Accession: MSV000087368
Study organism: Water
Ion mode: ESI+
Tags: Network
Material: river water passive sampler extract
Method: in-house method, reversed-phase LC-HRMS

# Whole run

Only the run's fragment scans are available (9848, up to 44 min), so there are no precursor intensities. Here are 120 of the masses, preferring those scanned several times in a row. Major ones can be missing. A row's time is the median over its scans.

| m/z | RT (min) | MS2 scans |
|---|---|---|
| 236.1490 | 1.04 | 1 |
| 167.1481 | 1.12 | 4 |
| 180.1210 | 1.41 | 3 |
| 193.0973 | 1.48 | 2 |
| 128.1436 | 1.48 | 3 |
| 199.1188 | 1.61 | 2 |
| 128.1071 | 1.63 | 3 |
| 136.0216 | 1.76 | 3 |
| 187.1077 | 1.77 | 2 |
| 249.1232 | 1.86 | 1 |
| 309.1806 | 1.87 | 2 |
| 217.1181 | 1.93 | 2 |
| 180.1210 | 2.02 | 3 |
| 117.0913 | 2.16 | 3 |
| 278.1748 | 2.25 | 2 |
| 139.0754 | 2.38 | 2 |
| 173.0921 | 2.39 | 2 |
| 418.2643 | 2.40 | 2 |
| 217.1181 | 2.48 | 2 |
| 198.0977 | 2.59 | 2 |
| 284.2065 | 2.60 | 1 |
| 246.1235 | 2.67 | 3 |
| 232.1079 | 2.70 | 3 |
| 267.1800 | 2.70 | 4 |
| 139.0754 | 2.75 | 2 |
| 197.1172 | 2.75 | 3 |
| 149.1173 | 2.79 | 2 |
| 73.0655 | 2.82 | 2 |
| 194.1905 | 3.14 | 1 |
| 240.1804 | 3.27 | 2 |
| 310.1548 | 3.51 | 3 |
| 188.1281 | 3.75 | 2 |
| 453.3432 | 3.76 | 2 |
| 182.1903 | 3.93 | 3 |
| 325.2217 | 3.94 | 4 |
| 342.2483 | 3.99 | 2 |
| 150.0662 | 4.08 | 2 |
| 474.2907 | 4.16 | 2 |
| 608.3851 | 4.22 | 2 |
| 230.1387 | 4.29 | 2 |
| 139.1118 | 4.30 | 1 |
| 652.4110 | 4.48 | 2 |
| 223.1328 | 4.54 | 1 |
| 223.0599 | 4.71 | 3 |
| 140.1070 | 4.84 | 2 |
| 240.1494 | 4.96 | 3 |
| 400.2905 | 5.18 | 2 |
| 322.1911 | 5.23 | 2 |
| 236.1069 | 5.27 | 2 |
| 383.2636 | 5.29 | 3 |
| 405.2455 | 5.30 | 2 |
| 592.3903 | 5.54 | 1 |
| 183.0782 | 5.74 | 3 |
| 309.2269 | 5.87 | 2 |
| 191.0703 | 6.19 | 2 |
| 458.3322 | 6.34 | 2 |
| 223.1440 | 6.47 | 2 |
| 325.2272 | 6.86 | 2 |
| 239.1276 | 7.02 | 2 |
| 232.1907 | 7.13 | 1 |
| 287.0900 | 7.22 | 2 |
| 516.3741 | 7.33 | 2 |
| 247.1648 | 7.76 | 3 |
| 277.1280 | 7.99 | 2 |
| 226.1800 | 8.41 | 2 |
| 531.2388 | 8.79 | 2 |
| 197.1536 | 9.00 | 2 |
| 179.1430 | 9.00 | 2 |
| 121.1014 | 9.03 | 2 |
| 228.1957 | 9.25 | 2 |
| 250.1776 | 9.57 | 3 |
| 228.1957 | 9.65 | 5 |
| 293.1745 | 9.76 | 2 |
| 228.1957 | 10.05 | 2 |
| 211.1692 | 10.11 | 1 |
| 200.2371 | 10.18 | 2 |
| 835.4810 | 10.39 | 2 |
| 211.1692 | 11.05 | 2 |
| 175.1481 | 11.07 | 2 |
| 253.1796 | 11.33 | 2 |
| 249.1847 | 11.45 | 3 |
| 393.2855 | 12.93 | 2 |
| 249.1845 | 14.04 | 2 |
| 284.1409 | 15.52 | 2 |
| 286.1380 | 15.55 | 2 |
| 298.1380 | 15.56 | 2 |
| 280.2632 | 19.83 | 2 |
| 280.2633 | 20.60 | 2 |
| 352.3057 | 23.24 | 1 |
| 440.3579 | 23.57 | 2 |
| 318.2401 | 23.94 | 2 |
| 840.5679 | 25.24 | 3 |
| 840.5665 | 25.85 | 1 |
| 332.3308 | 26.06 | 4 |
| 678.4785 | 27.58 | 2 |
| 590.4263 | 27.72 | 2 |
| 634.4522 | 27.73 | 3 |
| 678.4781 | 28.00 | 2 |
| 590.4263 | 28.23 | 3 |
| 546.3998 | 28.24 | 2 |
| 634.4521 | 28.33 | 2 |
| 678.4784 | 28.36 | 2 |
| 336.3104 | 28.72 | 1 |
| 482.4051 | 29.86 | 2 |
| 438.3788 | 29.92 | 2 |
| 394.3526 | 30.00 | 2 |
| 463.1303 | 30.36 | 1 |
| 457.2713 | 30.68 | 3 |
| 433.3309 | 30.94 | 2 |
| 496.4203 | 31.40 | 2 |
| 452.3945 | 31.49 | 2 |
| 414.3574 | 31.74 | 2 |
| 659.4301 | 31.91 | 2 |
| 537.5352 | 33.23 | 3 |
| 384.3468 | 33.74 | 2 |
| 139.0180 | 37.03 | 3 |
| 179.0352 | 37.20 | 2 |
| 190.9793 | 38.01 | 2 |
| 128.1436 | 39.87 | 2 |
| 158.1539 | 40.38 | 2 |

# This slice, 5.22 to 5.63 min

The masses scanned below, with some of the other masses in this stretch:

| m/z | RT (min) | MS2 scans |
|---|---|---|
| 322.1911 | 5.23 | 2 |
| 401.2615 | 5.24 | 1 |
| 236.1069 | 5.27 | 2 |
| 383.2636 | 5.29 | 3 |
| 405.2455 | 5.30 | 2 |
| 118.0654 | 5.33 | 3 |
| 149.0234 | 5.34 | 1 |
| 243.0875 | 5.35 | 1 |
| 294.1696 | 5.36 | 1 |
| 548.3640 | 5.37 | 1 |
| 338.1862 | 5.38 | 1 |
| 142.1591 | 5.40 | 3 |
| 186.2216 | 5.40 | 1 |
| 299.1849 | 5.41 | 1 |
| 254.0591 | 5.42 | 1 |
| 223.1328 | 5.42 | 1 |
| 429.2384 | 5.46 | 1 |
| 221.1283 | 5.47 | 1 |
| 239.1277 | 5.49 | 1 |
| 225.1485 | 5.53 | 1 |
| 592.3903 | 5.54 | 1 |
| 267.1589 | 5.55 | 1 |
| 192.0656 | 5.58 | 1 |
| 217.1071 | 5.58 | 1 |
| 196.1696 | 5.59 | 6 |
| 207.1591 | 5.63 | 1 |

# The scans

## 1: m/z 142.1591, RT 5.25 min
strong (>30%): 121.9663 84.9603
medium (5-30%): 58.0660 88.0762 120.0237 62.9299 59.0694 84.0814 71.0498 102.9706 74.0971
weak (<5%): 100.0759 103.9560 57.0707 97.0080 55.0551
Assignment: Tentative composition C9H20N+. A better scan would help confirm this. Some main peaks are unassigned, so the spectrum may be mixed.

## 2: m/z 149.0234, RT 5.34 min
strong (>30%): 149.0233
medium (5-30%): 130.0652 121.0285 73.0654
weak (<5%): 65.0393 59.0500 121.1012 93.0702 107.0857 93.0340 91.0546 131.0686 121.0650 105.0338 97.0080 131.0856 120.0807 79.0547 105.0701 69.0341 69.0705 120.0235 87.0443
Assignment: Tentative composition C8H5O3+. Possibly formed in the source.

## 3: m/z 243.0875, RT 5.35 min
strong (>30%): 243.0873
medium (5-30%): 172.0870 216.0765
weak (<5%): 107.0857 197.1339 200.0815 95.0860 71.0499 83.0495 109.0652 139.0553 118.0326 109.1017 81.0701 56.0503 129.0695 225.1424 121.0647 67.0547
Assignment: C12H10N4O2, seen as [M+H]+; assigned to lumichrome, Cc1cc2nc3[nH]c(=O)[nH]c(=O)c3nc2cc1C. Confidence 0.91.
Possible structures for C12H10N4O2 [M+H]+ (probability):
  lumichrome, Cc1cc2nc3[nH]c(=O)[nH]c(=O)c3nc2cc1C, p=0.91
  not listed, p=0.09
Peak assignments:
  243.0873: C12H11N4O2+ precursor
  216.0765: C11H10N3O2+ (HCN lost)
  200.0815: C11H10N3O+ (HNCO lost)
  172.0870: C10H10N3+ (C2HNO2 lost)
  129.0695: C10H9+
  121.0647: C8H9O+
  83.0495: C5H7O+
  71.0499: C4H7O+
  67.0547: C5H7+
  56.0503: C3H6N+

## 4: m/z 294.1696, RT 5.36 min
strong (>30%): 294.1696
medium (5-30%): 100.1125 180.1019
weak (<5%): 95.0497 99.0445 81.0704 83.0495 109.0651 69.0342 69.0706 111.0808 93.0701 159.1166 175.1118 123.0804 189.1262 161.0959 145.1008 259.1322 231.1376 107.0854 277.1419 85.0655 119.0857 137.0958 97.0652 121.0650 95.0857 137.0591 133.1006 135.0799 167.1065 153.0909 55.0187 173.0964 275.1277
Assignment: Composition C16H24NO4+; not identified further. Confidence 0.99.
Peak assignments:
  294.1696: C16H24NO4+ precursor
  259.1322: C16H19O3+ (H2O + NH3 lost)
  231.1376: C15H19O2+ (CH5NO2 lost)
  180.1019: C10H14NO2+
  175.1118: C12H15O+
  173.0964: C12H13O+
  167.1065: C10H15O2+
  161.0959: C11H13O+
  159.1166: C12H15+
  153.0909: C9H13O2+
  145.1008: C11H13+
  137.0958: C9H13O+
  137.0591: C8H9O2+
  135.0799: C9H11O+
  133.1006: C10H13+
  123.0804: C8H11O+
  121.0650: C8H9O+
  119.0857: C9H11+
  111.0808: C7H11O+
  109.0651: C7H9O+
  107.0854: C8H11+
  99.0445: C5H7O2+
  97.0652: C6H9O+
  95.0857: C7H11+
  95.0497: C6H7O+
  93.0701: C7H9+
  85.0655: C5H9O+
  83.0495: C5H7O+
  81.0704: C6H9+
  69.0706: C5H9+
  69.0342: C4H5O+
  55.0187: C3H3O+

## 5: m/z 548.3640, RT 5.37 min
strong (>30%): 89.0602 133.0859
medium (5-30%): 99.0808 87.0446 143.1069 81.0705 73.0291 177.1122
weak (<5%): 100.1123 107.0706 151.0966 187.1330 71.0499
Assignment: C24H54NO12+; most likely C24H50O12 as [M+NH4]+. No structure assigned. Confidence 0.97.
Peak assignments:
  177.1122: C8H17O4+
  143.1069: C8H15O2+
  133.0859: C6H13O3+
  99.0808: C6H11O+
  89.0602: C4H9O2+
  87.0446: C4H7O2+
  81.0705: C6H9+
  73.0291: C3H5O2+

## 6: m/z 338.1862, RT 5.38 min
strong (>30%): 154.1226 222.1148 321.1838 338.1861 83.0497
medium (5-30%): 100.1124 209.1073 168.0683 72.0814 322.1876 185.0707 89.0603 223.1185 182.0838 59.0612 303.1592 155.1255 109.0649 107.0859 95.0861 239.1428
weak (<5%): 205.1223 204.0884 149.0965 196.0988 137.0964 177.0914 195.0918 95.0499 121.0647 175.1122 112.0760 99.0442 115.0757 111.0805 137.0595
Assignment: Tentative composition C20H24N3O2+. Confidence 0.65.
Peak assignments:
  338.1861: C20H24N3O2+ precursor
  321.1838: C20H23N3O+•
  239.1428: C17H19O+ (C3H5N3O lost)
  222.1148: C15H14N2+•
  209.1073: C14H13N2+
  205.1223: C13H17O2+
  195.0918: C13H11N2+
  185.0707: C11H9N2O+
  182.0838: C12H10N2+•
  177.0914: C11H13O2+
  175.1122: C12H15O+
  168.0683: C11H8N2+•
  154.1226: C9H16NO+
  149.0965: C10H13O+
  137.0964: C9H13O+
  137.0595: C8H9O2+
  121.0647: C8H9O+
  115.0757: C6H11O2+
  112.0760: C6H10NO+
  111.0805: C7H11O+
  109.0649: C7H9O+
  107.0859: C8H11+
  100.1124: C6H14N+
  99.0442: C5H7O2+
  95.0861: C7H11+
  95.0499: C6H7O+
  83.0497: C5H7O+
  72.0814: C4H10N+
  59.0612: C2H7N2+

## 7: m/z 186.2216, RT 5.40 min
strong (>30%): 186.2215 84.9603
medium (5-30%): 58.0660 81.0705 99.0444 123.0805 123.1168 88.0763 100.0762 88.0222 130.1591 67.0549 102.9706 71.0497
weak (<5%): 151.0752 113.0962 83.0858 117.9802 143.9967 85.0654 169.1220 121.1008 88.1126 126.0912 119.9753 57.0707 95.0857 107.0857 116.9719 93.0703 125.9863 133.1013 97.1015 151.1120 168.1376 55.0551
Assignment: Tentative composition C12H28N+. This spectrum alone may not be enough to confirm it.

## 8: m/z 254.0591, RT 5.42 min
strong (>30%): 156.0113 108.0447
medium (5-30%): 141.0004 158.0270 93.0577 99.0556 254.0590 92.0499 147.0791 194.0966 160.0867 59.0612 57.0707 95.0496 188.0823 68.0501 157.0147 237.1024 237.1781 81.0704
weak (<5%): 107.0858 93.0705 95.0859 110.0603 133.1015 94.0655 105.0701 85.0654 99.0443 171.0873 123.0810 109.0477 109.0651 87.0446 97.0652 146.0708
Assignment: C10H12N3O3S+; most likely C10H11N3O3S as [M+H]+. No structure assigned. Confidence 1.00.
Peak assignments:
  254.0590: C10H12N3O3S+ precursor
  188.0823: C10H10N3O+ (H2O2S lost)
  160.0867: C9H10N3+ (CH2O3S lost)
  158.0270: C6H8NO2S+ (C4H4N2O lost)
  156.0113: C6H6NO2S+ (C4H6N2O lost)
  147.0791: C8H9N3+•
  141.0004: C6H5O2S+
  110.0603: C6H8NO+
  108.0447: C6H6NO+
  107.0858: C8H11+
  99.0556: C4H7N2O+
  95.0859: C7H11+
  95.0496: C6H7O+
  93.0705: C7H9+
  93.0577: C6H7N+•
  92.0499: C6H6N+
  81.0704: C6H9+
  68.0501: C4H6N+
  59.0612: C2H7N2+
  57.0707: C4H9+

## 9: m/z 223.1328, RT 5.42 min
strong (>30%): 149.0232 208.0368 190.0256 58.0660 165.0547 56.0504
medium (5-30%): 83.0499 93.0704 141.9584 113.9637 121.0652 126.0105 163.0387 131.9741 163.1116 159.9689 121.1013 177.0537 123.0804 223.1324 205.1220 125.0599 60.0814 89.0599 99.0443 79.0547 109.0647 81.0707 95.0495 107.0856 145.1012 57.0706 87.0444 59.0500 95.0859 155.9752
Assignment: C13H19O3+; most likely C13H18O3 as [M+H]+. No structure assigned.

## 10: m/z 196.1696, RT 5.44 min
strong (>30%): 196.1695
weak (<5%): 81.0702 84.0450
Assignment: Composition C12H22NO+; not identified further. Confidence 0.99.
Possible structures for C12H21NO [M+H]+ (probability):
  N-prop-2-ynylnonanamide, C#CCNC(=O)CCCCCCCC, p=0.07
  CCCCCC=CCC1CCC(=O)N1 (in silico), p=0.03
  not listed, p=0.90
Peak assignments:
  196.1695: C12H22NO+ precursor
  84.0450: C4H6NO+
  81.0702: C6H9+

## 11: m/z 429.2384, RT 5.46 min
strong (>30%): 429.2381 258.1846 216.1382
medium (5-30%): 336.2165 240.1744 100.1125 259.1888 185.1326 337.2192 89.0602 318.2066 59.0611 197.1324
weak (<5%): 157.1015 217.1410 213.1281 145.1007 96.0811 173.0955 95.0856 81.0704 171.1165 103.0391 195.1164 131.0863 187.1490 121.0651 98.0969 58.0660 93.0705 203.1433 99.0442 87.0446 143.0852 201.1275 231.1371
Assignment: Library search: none. Ranked ion formulas (unconfirmed): C24H33N2O5+, score 0.64. Top candidate: [M+H]+ of C24H32N2O5. Assuming C24H33N2O5+: assigned product ions: 336.2165 C19H30NO4+, 318.2066 C19H28NO3+, 258.1846 C17H24NO+, 240.1744 C17H22N+, 216.1382 C14H18NO+, 213.1281 C15H17O+, 203.1433 C14H19O+, 197.1324 C15H17+, 195.1164 C15H15+, 187.1490 C14H19+, 185.1326 C14H17+, 173.0955 C12H13O+, 171.1165 C13H15+, 157.1015 C12H13+, 145.1007 C11H13+, 131.0863 C10H11+, 121.0651 C8H9O+, 103.0391 C4H7O3+, 100.1125 C6H14N+, 99.0442 C5H7O2+, 98.0969 C6H12N+, 96.0811 C6H10N+, 95.0856 C7H11+, 93.0705 C7H9+, 87.0446 C4H7O2+, 81.0704 C6H9+, 59.0611 C2H7N2+, 58.0660 C3H8N+.

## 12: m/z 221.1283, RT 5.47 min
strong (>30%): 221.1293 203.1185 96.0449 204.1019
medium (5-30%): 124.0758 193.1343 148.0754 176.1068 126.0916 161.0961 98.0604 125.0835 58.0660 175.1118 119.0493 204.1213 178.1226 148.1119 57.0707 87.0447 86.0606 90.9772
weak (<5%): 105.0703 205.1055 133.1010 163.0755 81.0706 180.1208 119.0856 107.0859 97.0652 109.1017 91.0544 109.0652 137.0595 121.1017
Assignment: C12H17N2O2+; most likely C12H16N2O2 as [M+H]+. No structure assigned. Confidence 0.83.
Peak assignments:
  221.1293: C12H17N2O2+ precursor
  204.1019: C12H14NO2+ (NH3 lost)
  203.1185: C12H15N2O+ (H2O lost)
  193.1343: C11H17N2O+ (CO lost)
  178.1226: C11H16NO+ (HNCO lost)
  176.1068: C11H14NO+ (CH3NO lost)
  163.0755: C10H11O2+ (C2H6N2 lost)
  161.0961: C11H13O+ (CH4N2O lost)
  148.1119: C10H14N+ (C2H3NO2 lost)
  148.0754: C9H10NO+ (C3H7NO lost)
  133.1010: C10H13+ (C2H4N2O2 lost)
  126.0916: C7H12NO+ (C5H5NO lost)
  124.0758: C7H10NO+ (C5H7NO lost)
  119.0856: C9H11+
  119.0493: C8H7O+
  109.1017: C8H13+
  107.0859: C8H11+
  105.0703: C8H9+
  98.0604: C5H8NO+
  97.0652: C6H9O+
  96.0449: C5H6NO+
  91.0544: C7H7+
  87.0447: C4H7O2+
  86.0606: C4H8NO+
  81.0706: C6H9+
  58.0660: C3H8N+
  57.0707: C4H9+

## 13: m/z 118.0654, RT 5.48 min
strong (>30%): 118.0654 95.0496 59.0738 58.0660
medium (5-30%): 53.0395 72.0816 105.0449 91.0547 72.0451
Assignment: Tentative composition C8H8N+. This spectrum alone may not be enough to confirm it.

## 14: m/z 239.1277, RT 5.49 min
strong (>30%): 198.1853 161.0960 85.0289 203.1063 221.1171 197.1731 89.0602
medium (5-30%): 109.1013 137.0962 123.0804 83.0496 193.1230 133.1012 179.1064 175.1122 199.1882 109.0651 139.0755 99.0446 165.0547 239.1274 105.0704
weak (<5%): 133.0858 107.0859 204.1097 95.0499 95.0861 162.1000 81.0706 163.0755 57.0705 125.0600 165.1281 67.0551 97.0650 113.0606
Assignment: C13H19O4+; most likely C13H18O4 as [M+H]+. No structure assigned. Confidence 0.98.
Peak assignments:
  239.1274: C13H19O4+ precursor
  221.1171: C13H17O3+ (H2O lost)
  203.1063: C13H15O2+ (2 H2O lost)
  193.1230: C12H17O2+ (CH2O2 lost)
  179.1064: C11H15O2+ (C2H4O2 lost)
  175.1122: C12H15O+ (CH2O2 + H2O lost)
  165.0547: C9H9O3+ (C4H10O lost)
  163.0755: C10H11O2+ (C3H8O2 lost)
  161.0960: C11H13O+ (C2H6O3 lost)
  139.0755: C8H11O2+
  137.0962: C9H13O+
  133.1012: C10H13+
  133.0858: C6H13O3+
  123.0804: C8H11O+
  109.1013: C8H13+
  109.0651: C7H9O+
  107.0859: C8H11+
  105.0704: C8H9+
  99.0446: C5H7O2+
  95.0861: C7H11+
  95.0499: C6H7O+
  89.0602: C4H9O2+
  85.0289: C4H5O2+
  83.0496: C5H7O+
  81.0706: C6H9+
  57.0705: C4H9+

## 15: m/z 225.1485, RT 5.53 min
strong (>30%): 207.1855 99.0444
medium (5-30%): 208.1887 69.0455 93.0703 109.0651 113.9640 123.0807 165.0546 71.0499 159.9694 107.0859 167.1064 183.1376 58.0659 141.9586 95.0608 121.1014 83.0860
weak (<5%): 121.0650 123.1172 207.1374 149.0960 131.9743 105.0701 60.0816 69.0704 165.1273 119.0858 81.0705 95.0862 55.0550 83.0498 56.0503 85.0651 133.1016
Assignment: C13H21O3+; most likely C13H20O3 as [M+H]+. No structure assigned. Some main peaks are unassigned, so the spectrum may be mixed.

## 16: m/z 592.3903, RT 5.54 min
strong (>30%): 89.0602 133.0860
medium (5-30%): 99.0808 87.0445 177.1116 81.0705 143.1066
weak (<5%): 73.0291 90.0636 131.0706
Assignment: C26H58NO13+; most likely C26H54O13 as [M+NH4]+. No structure assigned. Confidence 0.96.
Peak assignments:
  177.1116: C8H17O4+
  143.1066: C8H15O2+
  133.0860: C6H13O3+
  99.0808: C6H11O+
  89.0602: C4H9O2+
  87.0445: C4H7O2+
  81.0705: C6H9+
  73.0291: C3H5O2+

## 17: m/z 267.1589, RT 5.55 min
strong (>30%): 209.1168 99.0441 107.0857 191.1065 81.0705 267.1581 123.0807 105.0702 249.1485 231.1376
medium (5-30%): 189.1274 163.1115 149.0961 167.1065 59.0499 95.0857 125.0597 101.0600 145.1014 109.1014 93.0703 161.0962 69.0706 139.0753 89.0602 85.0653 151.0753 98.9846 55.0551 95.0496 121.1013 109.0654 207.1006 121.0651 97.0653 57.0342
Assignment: Composition C15H23O4+; not identified further. Confidence 1.00.
Peak assignments:
  267.1581: C15H23O4+ precursor
  249.1485: C15H21O3+ (H2O lost)
  231.1376: C15H19O2+ (2 H2O lost)
  209.1168: C12H17O3+ (C3H6O lost)
  191.1065: C12H15O2+ (C3H8O2 lost)
  189.1274: C13H17O+ (C2H6O3 lost)
  167.1065: C10H15O2+
  163.1115: C11H15O+
  161.0962: C11H13O+
  151.0753: C9H11O2+
  149.0961: C10H13O+
  145.1014: C11H13+
  139.0753: C8H11O2+
  125.0597: C7H9O2+
  123.0807: C8H11O+
  121.1013: C9H13+
  121.0651: C8H9O+
  109.1014: C8H13+
  109.0654: C7H9O+
  107.0857: C8H11+
  105.0702: C8H9+
  101.0600: C5H9O2+
  99.0441: C5H7O2+
  97.0653: C6H9O+
  95.0857: C7H11+
  95.0496: C6H7O+
  93.0703: C7H9+
  85.0653: C5H9O+
  81.0705: C6H9+
  69.0706: C5H9+
  59.0499: C3H7O+
  57.0342: C3H5O+
  55.0551: C4H7+

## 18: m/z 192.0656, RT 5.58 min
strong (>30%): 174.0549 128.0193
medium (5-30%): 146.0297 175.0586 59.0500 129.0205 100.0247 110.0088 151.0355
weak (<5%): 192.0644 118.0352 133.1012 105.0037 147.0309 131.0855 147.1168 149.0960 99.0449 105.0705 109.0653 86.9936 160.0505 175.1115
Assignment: Composition C10H10NO3+; not identified further.

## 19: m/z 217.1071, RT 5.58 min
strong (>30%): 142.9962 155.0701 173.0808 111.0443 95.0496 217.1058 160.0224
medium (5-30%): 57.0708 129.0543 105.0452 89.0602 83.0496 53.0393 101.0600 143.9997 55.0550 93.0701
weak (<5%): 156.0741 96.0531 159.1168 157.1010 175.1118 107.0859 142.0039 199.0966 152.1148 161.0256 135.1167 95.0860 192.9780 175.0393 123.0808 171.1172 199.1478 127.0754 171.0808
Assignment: Tentative composition C10H17O5+. Confidence 0.52.
Peak assignments:
  217.1058: C10H17O5+ precursor
  199.0966: C10H15O4+ (H2O lost)
  173.0808: C8H13O4+ (C2H4O lost)
  155.0701: C8H11O3+ (C2H6O2 lost)
  129.0543: C6H9O3+ (C4H8O2 lost)
  111.0443: C6H7O2+
  107.0859: C8H11+
  101.0600: C5H9O2+
  95.0496: C6H7O+
  93.0701: C7H9+
  89.0602: C4H9O2+
  83.0496: C5H7O+
  57.0708: C4H9+
  55.0550: C4H7+
  53.0393: C4H5+

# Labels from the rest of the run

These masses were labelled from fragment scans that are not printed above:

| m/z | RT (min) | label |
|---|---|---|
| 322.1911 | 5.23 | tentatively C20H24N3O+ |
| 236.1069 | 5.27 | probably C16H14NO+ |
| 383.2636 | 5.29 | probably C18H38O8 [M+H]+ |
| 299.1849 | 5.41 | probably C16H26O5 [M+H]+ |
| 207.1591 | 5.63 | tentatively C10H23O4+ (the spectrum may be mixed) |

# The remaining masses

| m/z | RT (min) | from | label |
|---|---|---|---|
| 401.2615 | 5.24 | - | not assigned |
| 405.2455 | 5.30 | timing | probably [M+Na]+ of the molecule that gives 383.2636 (C18H38O8) |
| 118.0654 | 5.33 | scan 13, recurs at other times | tentatively C8H8N+ (perhaps background, or a peak's tail) |
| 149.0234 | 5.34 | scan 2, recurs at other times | tentatively C8H5O3+ (perhaps background, or a peak's tail) |
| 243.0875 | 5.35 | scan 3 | lumichrome, C12H10N4O2 [M+H]+ |
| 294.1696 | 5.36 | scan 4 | C16H24NO4+ |
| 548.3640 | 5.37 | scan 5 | probably C24H50O12 [M+NH4]+ |
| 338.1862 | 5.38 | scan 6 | tentatively C20H24N3O2+ |
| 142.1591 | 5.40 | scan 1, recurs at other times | tentatively C9H20N+ (the spectrum may be mixed) (perhaps background, or a peak's tail) |
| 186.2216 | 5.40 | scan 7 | tentatively C12H28N+ |
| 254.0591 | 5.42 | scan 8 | probably C10H11N3O3S [M+H]+ |
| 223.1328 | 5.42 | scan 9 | probably C13H18O3 [M+H]+ |
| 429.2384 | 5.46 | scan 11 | not assigned |
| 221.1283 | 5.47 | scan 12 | probably C12H16N2O2 [M+H]+ |
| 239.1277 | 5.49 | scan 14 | probably C13H18O4 [M+H]+ |
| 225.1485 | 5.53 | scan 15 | probably C13H20O3 [M+H]+ (the spectrum may be mixed) |
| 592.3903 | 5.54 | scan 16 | probably C26H54O13 [M+NH4]+ |
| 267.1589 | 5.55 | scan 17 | C15H23O4+ |
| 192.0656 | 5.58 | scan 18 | probably C10H10NO3+ |
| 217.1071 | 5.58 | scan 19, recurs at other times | tentatively C10H17O5+ (perhaps background, or a peak's tail) |
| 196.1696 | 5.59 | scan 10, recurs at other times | C12H22NO+ (perhaps background, or a peak's tail) |

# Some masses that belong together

- At 5.29 min, 2 masses probably come from one molecule, C18H38O8: 383.2636 [M+H]+ and 405.2455 [M+Na]+.